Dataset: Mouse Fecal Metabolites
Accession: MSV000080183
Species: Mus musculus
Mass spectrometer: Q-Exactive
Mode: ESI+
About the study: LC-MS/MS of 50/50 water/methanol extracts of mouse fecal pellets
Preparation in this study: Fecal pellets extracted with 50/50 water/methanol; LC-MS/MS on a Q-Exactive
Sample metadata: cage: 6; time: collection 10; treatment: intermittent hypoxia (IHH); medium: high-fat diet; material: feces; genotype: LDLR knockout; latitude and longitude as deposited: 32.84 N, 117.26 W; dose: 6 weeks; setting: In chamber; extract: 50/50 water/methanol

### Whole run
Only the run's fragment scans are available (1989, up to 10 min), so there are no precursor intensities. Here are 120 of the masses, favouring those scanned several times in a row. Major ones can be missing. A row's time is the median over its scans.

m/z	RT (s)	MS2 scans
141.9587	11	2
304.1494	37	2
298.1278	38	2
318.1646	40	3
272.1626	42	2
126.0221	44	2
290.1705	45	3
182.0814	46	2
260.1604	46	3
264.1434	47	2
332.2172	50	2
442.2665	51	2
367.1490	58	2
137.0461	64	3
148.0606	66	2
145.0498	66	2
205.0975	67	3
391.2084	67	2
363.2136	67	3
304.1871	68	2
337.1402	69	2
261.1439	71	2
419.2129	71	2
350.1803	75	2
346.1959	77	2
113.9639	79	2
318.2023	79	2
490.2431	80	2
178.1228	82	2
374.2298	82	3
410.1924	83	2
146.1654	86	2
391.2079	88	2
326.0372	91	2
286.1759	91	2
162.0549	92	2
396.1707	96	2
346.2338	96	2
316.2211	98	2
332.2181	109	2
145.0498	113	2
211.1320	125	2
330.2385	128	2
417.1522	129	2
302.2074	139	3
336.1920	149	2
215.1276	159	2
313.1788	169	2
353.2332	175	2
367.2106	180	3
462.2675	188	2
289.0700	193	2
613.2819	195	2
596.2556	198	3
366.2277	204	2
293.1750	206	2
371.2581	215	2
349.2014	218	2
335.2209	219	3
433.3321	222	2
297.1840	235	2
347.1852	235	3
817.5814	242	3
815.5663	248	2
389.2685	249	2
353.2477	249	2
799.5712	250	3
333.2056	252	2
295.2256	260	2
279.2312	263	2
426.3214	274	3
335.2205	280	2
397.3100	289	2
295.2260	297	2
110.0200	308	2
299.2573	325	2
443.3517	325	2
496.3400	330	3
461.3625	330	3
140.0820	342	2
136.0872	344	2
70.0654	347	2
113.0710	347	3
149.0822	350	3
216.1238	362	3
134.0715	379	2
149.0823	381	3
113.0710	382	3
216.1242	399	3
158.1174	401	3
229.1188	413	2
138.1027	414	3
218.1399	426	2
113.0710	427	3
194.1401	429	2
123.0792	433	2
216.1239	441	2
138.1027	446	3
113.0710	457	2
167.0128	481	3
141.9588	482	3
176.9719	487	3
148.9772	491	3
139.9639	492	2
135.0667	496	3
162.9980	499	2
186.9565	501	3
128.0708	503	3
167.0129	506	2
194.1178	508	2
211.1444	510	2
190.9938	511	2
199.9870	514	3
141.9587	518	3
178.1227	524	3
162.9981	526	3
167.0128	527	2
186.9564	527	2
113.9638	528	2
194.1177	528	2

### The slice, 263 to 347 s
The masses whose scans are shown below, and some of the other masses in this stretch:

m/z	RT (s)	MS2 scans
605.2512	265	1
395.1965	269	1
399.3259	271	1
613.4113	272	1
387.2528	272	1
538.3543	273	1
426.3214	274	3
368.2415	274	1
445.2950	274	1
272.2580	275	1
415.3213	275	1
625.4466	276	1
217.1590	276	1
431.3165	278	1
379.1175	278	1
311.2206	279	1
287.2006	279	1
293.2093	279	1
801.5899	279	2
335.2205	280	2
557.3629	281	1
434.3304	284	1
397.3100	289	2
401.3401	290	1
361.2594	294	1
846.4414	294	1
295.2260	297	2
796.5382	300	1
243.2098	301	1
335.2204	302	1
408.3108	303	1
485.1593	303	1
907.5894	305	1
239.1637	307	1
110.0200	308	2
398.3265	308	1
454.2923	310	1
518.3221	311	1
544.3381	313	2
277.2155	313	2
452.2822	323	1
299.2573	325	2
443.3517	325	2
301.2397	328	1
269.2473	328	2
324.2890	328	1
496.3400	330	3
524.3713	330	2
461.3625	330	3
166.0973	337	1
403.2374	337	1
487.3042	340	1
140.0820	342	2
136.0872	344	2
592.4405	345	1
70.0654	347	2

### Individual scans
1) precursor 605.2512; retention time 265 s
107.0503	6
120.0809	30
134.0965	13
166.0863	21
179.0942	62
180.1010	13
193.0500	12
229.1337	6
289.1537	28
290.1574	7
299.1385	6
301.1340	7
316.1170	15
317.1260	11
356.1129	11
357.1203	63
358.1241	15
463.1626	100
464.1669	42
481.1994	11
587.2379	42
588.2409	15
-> Neutral losses: H2O to 587.2379. Fragments with one fitting formula: 134.0965 C9H12N+, 120.0809 C8H10N+, 107.0503 C7H7O+. Commonly read as 120.0809 (phenylalanine immonium), though other structures fit. Formula candidates: C33H37N2O9+ 0.26. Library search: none.

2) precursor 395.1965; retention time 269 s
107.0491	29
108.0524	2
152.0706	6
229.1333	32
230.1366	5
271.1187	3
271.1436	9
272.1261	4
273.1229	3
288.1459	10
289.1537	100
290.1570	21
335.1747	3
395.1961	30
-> Ion C23H27N2O4+, likely [M+H]+ of C23H26N2O4; structure open. Confidence 0.98.
Fragment ions:
m/z 107.0491 C7H7O+
m/z 152.0706 C8H10NO2+
m/z 229.1333 C14H17N2O+
m/z 271.1436 C16H19N2O2+
m/z 289.1537 C16H21N2O3+
m/z 395.1961 C23H27N2O4+ precursor

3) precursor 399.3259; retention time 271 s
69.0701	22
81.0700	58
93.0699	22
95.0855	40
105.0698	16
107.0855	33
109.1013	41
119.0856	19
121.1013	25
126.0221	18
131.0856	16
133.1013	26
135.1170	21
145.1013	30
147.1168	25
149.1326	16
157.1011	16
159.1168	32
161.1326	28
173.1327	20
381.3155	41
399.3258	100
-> Ion formula C27H43O2+; adduct and structure open. Confidence 1.00.
Fragment ions:
m/z 69.0701 C5H9+
m/z 81.0700 C6H9+
m/z 93.0699 C7H9+
m/z 95.0855 C7H11+
m/z 105.0698 C8H9+
m/z 107.0855 C8H11+
m/z 109.1013 C8H13+
m/z 119.0856 C9H11+
m/z 121.1013 C9H13+
m/z 131.0856 C10H11+
m/z 133.1013 C10H13+
m/z 135.1170 C10H15+
m/z 145.1013 C11H13+
m/z 147.1168 C11H15+
m/z 149.1326 C11H17+
m/z 157.1011 C12H13+
m/z 159.1168 C12H15+
m/z 161.1326 C12H17+
m/z 173.1327 C13H17+
m/z 381.3155 C27H41O+ loss of H2O
m/z 399.3258 C27H43O2+ precursor

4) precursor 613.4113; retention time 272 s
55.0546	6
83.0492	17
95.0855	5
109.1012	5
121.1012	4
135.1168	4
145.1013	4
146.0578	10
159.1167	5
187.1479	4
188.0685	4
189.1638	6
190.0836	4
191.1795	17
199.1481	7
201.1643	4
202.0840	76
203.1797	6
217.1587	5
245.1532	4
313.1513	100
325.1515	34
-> Fragments with one fitting formula: 159.1167 C12H15+, 109.1012 C8H13+, 95.0855 C7H11+, 55.0546 C4H7+. Formula: undetermined. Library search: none.

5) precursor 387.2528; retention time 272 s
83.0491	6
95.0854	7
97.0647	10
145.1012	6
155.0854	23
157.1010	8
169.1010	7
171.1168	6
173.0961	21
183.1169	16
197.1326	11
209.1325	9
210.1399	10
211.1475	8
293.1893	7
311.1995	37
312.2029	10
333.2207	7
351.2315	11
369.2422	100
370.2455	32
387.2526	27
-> Ion formula C24H35O4+; adduct and structure open. Confidence 1.00. Class: Steroids and steroid derivatives.
Candidates, with the chance of each:
0.30 12alpha-hydroxy-3-oxochola-4,6-dien-24-oate, CC(CCC(=O)O)C1CCC2C3C=CC4=CC(=O)CCC4(C)C3CC(O)C12C as [M+H]+
0.05 7alpha,12alpha-dihydroxy-3-oxochol-4-en-24-oate, CC(CCC(=O)O)C1CCC2C3C(O)CC4=CC(=O)CCC4(C)C3CC(O)C12C as [M+H-H2O]+
0.65 not listed
Fragment ions:
m/z 83.0491 C5H7O+
m/z 95.0854 C7H11+
m/z 97.0647 C6H9O+
m/z 145.1012 C11H13+
m/z 155.0854 C12H11+
m/z 157.1010 C12H13+
m/z 169.1010 C13H13+
m/z 171.1168 C13H15+
m/z 173.0961 C12H13O+
m/z 183.1169 C14H15+
m/z 197.1326 C15H17+
m/z 209.1325 C16H17+
m/z 210.1399 C16H18+•
m/z 211.1475 C16H19+
m/z 293.1893 C21H25O+
m/z 311.1995 C21H27O2+ loss of C3H8O2
m/z 333.2207 C24H29O+ loss of 3 H2O
m/z 351.2315 C24H31O2+ loss of 2 H2O
m/z 369.2422 C24H33O3+ loss of H2O
m/z 387.2526 C24H35O4+ precursor

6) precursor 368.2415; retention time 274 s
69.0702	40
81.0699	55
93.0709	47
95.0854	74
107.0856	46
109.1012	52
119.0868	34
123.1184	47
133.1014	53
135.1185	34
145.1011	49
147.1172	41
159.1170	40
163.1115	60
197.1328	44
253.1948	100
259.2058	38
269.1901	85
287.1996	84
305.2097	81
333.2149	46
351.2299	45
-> Ion C20H34NO5+, likely [M+NH4]+ of C20H30O5; structure open. Confidence 0.91.
Fragment ions:
m/z 69.0702 C5H9+
m/z 81.0699 C6H9+
m/z 93.0709 C7H9+
m/z 95.0854 C7H11+
m/z 107.0856 C8H11+
m/z 109.1012 C8H13+
m/z 119.0868 C9H11+
m/z 133.1014 C10H13+
m/z 145.1011 C11H13+
m/z 147.1172 C11H15+
m/z 159.1170 C12H15+
m/z 163.1115 C11H15O+
m/z 197.1328 C15H17+
m/z 253.1948 C19H25+
m/z 259.2058 C18H27O+
m/z 269.1901 C19H25O+
m/z 287.1996 C19H27O2+
m/z 305.2097 C19H29O3+ loss of CH5NO2

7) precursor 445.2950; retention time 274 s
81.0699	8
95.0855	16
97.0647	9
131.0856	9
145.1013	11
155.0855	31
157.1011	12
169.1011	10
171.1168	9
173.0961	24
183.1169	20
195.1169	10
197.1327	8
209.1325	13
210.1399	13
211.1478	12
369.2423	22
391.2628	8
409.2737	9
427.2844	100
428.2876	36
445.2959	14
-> Ion formula C27H41O5+; adduct and structure open. Confidence 1.00.
Fragment ions:
m/z 81.0699 C6H9+
m/z 95.0855 C7H11+
m/z 97.0647 C6H9O+
m/z 131.0856 C10H11+
m/z 145.1013 C11H13+
m/z 155.0855 C12H11+
m/z 157.1011 C12H13+
m/z 169.1011 C13H13+
m/z 171.1168 C13H15+
m/z 173.0961 C12H13O+
m/z 183.1169 C14H15+
m/z 195.1169 C15H15+
m/z 197.1327 C15H17+
m/z 209.1325 C16H17+
m/z 210.1399 C16H18+•
m/z 211.1478 C16H19+
m/z 369.2423 C24H33O3+ loss of C3H8O2
m/z 391.2628 C27H35O2+ loss of 3 H2O
m/z 409.2737 C27H37O3+ loss of 2 H2O
m/z 427.2844 C27H39O4+ loss of H2O
m/z 445.2959 C27H41O5+ precursor

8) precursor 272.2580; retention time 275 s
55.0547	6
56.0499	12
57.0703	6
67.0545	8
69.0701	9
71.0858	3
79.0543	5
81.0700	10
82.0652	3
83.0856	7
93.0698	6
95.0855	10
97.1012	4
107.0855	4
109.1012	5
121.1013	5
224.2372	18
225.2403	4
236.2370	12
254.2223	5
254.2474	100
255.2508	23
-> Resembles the [M+H]+ spectrum of SPB 17:1;O2 (m/z 286.2741); the precursor differs by -CH2. Ion C16H34NO2+, neutral C16H33NO2. Probably one CH2 fewer (demethylated form or lower homolog); the site is not known. The link is tentative.
Fragment ions:
m/z 55.0547 C4H7+
m/z 56.0499 C3H6N+
m/z 57.0703 C4H9+
m/z 67.0545 C5H7+
m/z 69.0701 C5H9+
m/z 71.0858 C5H11+
m/z 79.0543 C6H7+
m/z 81.0700 C6H9+
m/z 82.0652 C5H8N+
m/z 83.0856 C6H11+
m/z 93.0698 C7H9+
m/z 95.0855 C7H11+
m/z 97.1012 C7H13+
m/z 107.0855 C8H11+
m/z 109.1012 C8H13+
m/z 121.1013 C9H13+
m/z 224.2372 C15H30N+ loss of CH4O2
m/z 236.2370 C16H30N+ loss of 2 H2O
m/z 254.2474 C16H32NO+ loss of H2O

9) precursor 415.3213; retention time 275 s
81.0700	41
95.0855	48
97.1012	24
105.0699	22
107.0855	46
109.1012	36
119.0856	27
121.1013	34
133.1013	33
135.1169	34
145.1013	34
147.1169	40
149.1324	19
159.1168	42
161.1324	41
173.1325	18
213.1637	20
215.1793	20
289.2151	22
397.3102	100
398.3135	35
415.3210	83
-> Ion formula C27H43O3+; adduct and structure open. Confidence 1.00.
Fragment ions:
m/z 81.0700 C6H9+
m/z 95.0855 C7H11+
m/z 97.1012 C7H13+
m/z 105.0699 C8H9+
m/z 107.0855 C8H11+
m/z 109.1012 C8H13+
m/z 119.0856 C9H11+
m/z 121.1013 C9H13+
m/z 133.1013 C10H13+
m/z 135.1169 C10H15+
m/z 145.1013 C11H13+
m/z 147.1169 C11H15+
m/z 149.1324 C11H17+
m/z 159.1168 C12H15+
m/z 161.1324 C12H17+
m/z 173.1325 C13H17+
m/z 213.1637 C16H21+
m/z 215.1793 C16H23+
m/z 289.2151 C19H29O2+
m/z 397.3102 C27H41O2+ loss of H2O
m/z 415.3210 C27H43O3+ precursor

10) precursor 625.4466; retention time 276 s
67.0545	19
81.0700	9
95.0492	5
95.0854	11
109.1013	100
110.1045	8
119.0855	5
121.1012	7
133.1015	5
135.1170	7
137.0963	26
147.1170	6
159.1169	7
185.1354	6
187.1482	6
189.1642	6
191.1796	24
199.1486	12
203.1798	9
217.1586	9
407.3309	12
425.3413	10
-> Ion C39H61O6+, likely [M+H]+ of C39H60O6; structure open. Confidence 0.80.
Fragment ions:
m/z 67.0545 C5H7+
m/z 81.0700 C6H9+
m/z 95.0492 C6H7O+
m/z 95.0854 C7H11+
m/z 109.1013 C8H13+
m/z 119.0855 C9H11+
m/z 121.1012 C9H13+
m/z 133.1015 C10H13+
m/z 135.1170 C10H15+
m/z 137.0963 C9H13O+
m/z 147.1170 C11H15+
m/z 159.1169 C12H15+
m/z 187.1482 C14H19+
m/z 189.1642 C14H21+
m/z 191.1796 C14H23+
m/z 199.1486 C15H19+
m/z 203.1798 C15H23+
m/z 217.1586 C15H21O+
m/z 407.3309 C29H43O+
m/z 425.3413 C29H45O2+

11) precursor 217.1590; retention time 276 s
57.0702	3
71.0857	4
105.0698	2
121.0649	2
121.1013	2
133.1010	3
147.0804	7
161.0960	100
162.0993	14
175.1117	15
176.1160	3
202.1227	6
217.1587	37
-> Ion formula C15H21O+; adduct and structure open. Confidence 1.00.
Fragment ions:
m/z 147.0804 C10H11O+ loss of C5H10
m/z 161.0960 C11H13O+ loss of C4H8
m/z 175.1117 C12H15O+ loss of C3H6
m/z 217.1587 C15H21O+ precursor

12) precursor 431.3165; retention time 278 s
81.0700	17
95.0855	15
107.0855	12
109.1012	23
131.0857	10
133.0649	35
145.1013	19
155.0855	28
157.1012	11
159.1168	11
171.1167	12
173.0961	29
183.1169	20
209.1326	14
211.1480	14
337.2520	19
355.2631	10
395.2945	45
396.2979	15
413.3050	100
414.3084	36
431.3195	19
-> Ion formula C27H43O4+; adduct and structure open. Confidence 0.99.
Fragment ions:
m/z 81.0700 C6H9+
m/z 95.0855 C7H11+
m/z 107.0855 C8H11+
m/z 109.1012 C8H13+
m/z 131.0857 C10H11+
m/z 133.0649 C9H9O+
m/z 145.1013 C11H13+
m/z 155.0855 C12H11+
m/z 157.1012 C12H13+
m/z 159.1168 C12H15+
m/z 171.1167 C13H15+
m/z 173.0961 C12H13O+
m/z 183.1169 C14H15+
m/z 209.1326 C16H17+
m/z 211.1480 C16H19+
m/z 337.2520 C24H33O+
m/z 355.2631 C24H35O2+ loss of C3H8O2
m/z 395.2945 C27H39O2+ loss of 2 H2O
m/z 413.3050 C27H41O3+ loss of H2O
m/z 431.3195 C27H43O4+ precursor

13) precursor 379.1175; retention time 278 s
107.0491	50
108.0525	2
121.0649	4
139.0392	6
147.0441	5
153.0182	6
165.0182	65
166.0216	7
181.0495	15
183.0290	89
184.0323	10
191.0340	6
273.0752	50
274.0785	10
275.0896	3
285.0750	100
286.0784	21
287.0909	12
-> Ion C22H19O6+, likely [M+H]+ of C22H18O6; structure open. Confidence 0.99.
Candidates for C22H18O6 [M+H]+, with the chance of each:
0.13 Phelligrin A, O=C1CC(c2ccc(O)cc2)Oc2cc(O)c(Cc3ccccc3O)c(O)c21
0.04 O=C1CC(c2ccc(O)cc2)Oc2c(Cc3ccccc3O)c(O)cc(O)c21 (in silico)
0.83 not listed
Fragment ions:
m/z 107.0491 C7H7O+
m/z 139.0392 C7H7O3+
m/z 147.0441 C9H7O2+
m/z 153.0182 C7H5O4+
m/z 165.0182 C8H5O4+
m/z 181.0495 C9H9O4+
m/z 183.0290 C8H7O5+
m/z 191.0340 C10H7O4+
m/z 273.0752 C15H13O5+
m/z 285.0750 C16H13O5+ loss of C6H6O
m/z 287.0909 C16H15O5+ loss of C6H4O

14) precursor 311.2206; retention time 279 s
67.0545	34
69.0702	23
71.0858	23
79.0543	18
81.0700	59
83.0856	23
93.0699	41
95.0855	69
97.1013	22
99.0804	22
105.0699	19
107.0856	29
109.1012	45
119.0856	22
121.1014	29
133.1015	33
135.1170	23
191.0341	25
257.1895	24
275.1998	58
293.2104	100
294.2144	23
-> Ion formula C18H31O4+; adduct and structure open. Confidence 1.00.
Fragment ions:
m/z 67.0545 C5H7+
m/z 69.0702 C5H9+
m/z 71.0858 C5H11+
m/z 79.0543 C6H7+
m/z 81.0700 C6H9+
m/z 83.0856 C6H11+
m/z 93.0699 C7H9+
m/z 95.0855 C7H11+
m/z 97.1013 C7H13+
m/z 99.0804 C6H11O+
m/z 105.0699 C8H9+
m/z 107.0856 C8H11+
m/z 109.1012 C8H13+
m/z 119.0856 C9H11+
m/z 121.1014 C9H13+
m/z 133.1015 C10H13+
m/z 135.1170 C10H15+
m/z 257.1895 C18H25O+ loss of 3 H2O
m/z 275.1998 C18H27O2+ loss of 2 H2O
m/z 293.2104 C18H29O3+ loss of H2O

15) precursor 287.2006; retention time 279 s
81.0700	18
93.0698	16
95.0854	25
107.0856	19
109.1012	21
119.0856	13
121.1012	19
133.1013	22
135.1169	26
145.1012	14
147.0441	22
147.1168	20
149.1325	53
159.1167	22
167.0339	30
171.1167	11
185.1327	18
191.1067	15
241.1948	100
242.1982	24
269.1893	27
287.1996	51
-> Ion formula C19H27O2+; adduct and structure open. Confidence 1.00.
Fragment ions:
m/z 81.0700 C6H9+
m/z 93.0698 C7H9+
m/z 95.0854 C7H11+
m/z 107.0856 C8H11+
m/z 109.1012 C8H13+
m/z 119.0856 C9H11+
m/z 121.1012 C9H13+
m/z 133.1013 C10H13+
m/z 135.1169 C10H15+
m/z 145.1012 C11H13+
m/z 147.0441 C9H7O2+
m/z 147.1168 C11H15+
m/z 149.1325 C11H17+
m/z 159.1167 C12H15+
m/z 171.1167 C13H15+
m/z 185.1327 C14H17+
m/z 191.1067 C12H15O2+ loss of C7H12
m/z 241.1948 C18H25+ loss of CH2O2
m/z 269.1893 C19H25O+ loss of H2O
m/z 287.1996 C19H27O2+ precursor

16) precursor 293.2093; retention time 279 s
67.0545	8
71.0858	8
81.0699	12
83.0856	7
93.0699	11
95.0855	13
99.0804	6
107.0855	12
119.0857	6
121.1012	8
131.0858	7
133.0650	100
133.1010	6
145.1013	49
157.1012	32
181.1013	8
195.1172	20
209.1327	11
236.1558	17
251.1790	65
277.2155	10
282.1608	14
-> Ion formula C18H29O3+; adduct and structure open. Confidence 1.00.
Fragment ions:
m/z 67.0545 C5H7+
m/z 71.0858 C5H11+
m/z 81.0699 C6H9+
m/z 83.0856 C6H11+
m/z 93.0699 C7H9+
m/z 95.0855 C7H11+
m/z 99.0804 C6H11O+
m/z 107.0855 C8H11+
m/z 119.0857 C9H11+
m/z 121.1012 C9H13+
m/z 131.0858 C10H11+
m/z 133.0650 C9H9O+
m/z 133.1010 C10H13+
m/z 145.1013 C11H13+
m/z 157.1012 C12H13+
m/z 195.1172 C15H15+
m/z 209.1327 C16H17+

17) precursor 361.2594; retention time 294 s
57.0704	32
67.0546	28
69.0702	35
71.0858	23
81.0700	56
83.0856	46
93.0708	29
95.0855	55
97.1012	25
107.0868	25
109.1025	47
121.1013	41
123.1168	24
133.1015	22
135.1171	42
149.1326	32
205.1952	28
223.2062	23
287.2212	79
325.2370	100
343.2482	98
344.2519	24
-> A weak lead: MG 16:1;O2, C19H36O6, [M+H]+. Confidence 0.57.
Fragment ions:
m/z 57.0704 C4H9+
m/z 67.0546 C5H7+
m/z 69.0702 C5H9+
m/z 71.0858 C5H11+
m/z 81.0700 C6H9+
m/z 83.0856 C6H11+
m/z 93.0708 C7H9+
m/z 95.0855 C7H11+
m/z 97.1012 C7H13+
m/z 107.0868 C8H11+
m/z 121.1013 C9H13+
m/z 123.1168 C9H15+
m/z 133.1015 C10H13+
m/z 135.1171 C10H15+
m/z 149.1326 C11H17+
m/z 223.2062 C15H27O+
m/z 287.2212 C16H31O4+ loss of C3H6O2
m/z 325.2370 C19H33O4+ loss of 2 H2O
m/z 343.2482 C19H35O5+ loss of H2O

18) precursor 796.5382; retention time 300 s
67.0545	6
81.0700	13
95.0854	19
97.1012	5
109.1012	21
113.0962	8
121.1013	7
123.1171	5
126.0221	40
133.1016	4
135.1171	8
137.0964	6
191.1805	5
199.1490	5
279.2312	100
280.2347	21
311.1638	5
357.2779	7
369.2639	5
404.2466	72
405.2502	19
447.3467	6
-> Fragments with one fitting formula: 135.1171 C10H15+, 123.1171 C9H15+, 121.1013 C9H13+, 109.1012 C8H13+, 95.0854 C7H11+, 81.0700 C6H9+, 67.0545 C5H7+. Formula: undetermined. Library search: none.

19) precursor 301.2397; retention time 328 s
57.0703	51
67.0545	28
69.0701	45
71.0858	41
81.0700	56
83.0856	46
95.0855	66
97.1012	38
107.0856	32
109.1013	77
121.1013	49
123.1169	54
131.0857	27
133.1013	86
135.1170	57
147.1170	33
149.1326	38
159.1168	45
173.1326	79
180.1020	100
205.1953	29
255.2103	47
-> Ion C17H33O4+, likely [M+H]+ of C17H32O4; structure open. Confidence 0.75.
Fragment ions:
m/z 57.0703 C4H9+
m/z 67.0545 C5H7+
m/z 69.0701 C5H9+
m/z 71.0858 C5H11+
m/z 81.0700 C6H9+
m/z 83.0856 C6H11+
m/z 95.0855 C7H11+
m/z 97.1012 C7H13+
m/z 107.0856 C8H11+
m/z 109.1013 C8H13+
m/z 121.1013 C9H13+
m/z 123.1169 C9H15+
m/z 131.0857 C10H11+
m/z 133.1013 C10H13+
m/z 135.1170 C10H15+
m/z 147.1170 C11H15+
m/z 149.1326 C11H17+
m/z 159.1168 C12H15+
m/z 205.1953 C15H25+

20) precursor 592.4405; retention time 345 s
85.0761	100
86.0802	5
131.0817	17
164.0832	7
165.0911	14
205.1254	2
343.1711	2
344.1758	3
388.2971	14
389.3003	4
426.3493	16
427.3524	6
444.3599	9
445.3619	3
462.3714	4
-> Ion formula probably C29H63NNaO9+. Another ion of the same compound would help confirm this. Much of the strong signal is not assigned to this ion.

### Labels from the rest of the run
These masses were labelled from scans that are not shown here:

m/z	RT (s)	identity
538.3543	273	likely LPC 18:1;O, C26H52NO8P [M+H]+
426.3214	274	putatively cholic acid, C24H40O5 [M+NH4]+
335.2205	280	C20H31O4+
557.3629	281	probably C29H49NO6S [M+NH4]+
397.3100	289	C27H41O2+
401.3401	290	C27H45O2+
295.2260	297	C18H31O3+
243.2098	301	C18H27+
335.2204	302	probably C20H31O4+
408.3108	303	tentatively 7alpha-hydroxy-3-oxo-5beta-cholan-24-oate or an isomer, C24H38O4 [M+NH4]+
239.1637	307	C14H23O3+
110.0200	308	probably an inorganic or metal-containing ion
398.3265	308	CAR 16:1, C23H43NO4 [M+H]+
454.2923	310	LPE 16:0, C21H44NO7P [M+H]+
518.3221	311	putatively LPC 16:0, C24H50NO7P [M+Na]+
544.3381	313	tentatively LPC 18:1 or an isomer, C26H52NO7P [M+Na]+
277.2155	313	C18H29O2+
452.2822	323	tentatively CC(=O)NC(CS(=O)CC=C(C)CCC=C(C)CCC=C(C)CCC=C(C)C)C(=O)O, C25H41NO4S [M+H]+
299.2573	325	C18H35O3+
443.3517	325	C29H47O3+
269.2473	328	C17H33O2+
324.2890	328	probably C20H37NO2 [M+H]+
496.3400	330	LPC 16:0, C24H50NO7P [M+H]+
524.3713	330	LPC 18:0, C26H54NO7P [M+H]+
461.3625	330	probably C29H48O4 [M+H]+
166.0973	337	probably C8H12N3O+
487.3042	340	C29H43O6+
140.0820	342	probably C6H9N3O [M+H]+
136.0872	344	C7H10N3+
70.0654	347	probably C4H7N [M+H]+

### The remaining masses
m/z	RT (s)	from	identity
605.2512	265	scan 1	not assigned
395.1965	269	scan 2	probably C23H26N2O4 [M+H]+
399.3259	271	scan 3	C27H43O2+
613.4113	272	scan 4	not assigned
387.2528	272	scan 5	C24H35O4+
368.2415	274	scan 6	probably C20H30O5 [M+NH4]+
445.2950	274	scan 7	C27H41O5+
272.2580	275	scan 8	probably C16H33NO2 [M+H]+
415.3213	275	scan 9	C27H43O3+
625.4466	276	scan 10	probably C39H60O6 [M+H]+
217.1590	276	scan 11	C15H21O+
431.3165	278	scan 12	C27H43O4+
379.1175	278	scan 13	probably C22H18O6 [M+H]+
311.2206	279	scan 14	C18H31O4+
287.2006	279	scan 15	C19H27O2+
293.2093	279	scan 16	C18H29O3+
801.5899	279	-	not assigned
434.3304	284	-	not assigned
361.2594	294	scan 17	tentatively MG 16:1;O2, C19H36O6 [M+H]+
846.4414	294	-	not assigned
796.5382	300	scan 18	not assigned
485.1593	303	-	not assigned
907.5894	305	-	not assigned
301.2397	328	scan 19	probably C17H32O4 [M+H]+
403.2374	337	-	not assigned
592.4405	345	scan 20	tentatively C29H63NNaO9+ (the spectrum may be mixed)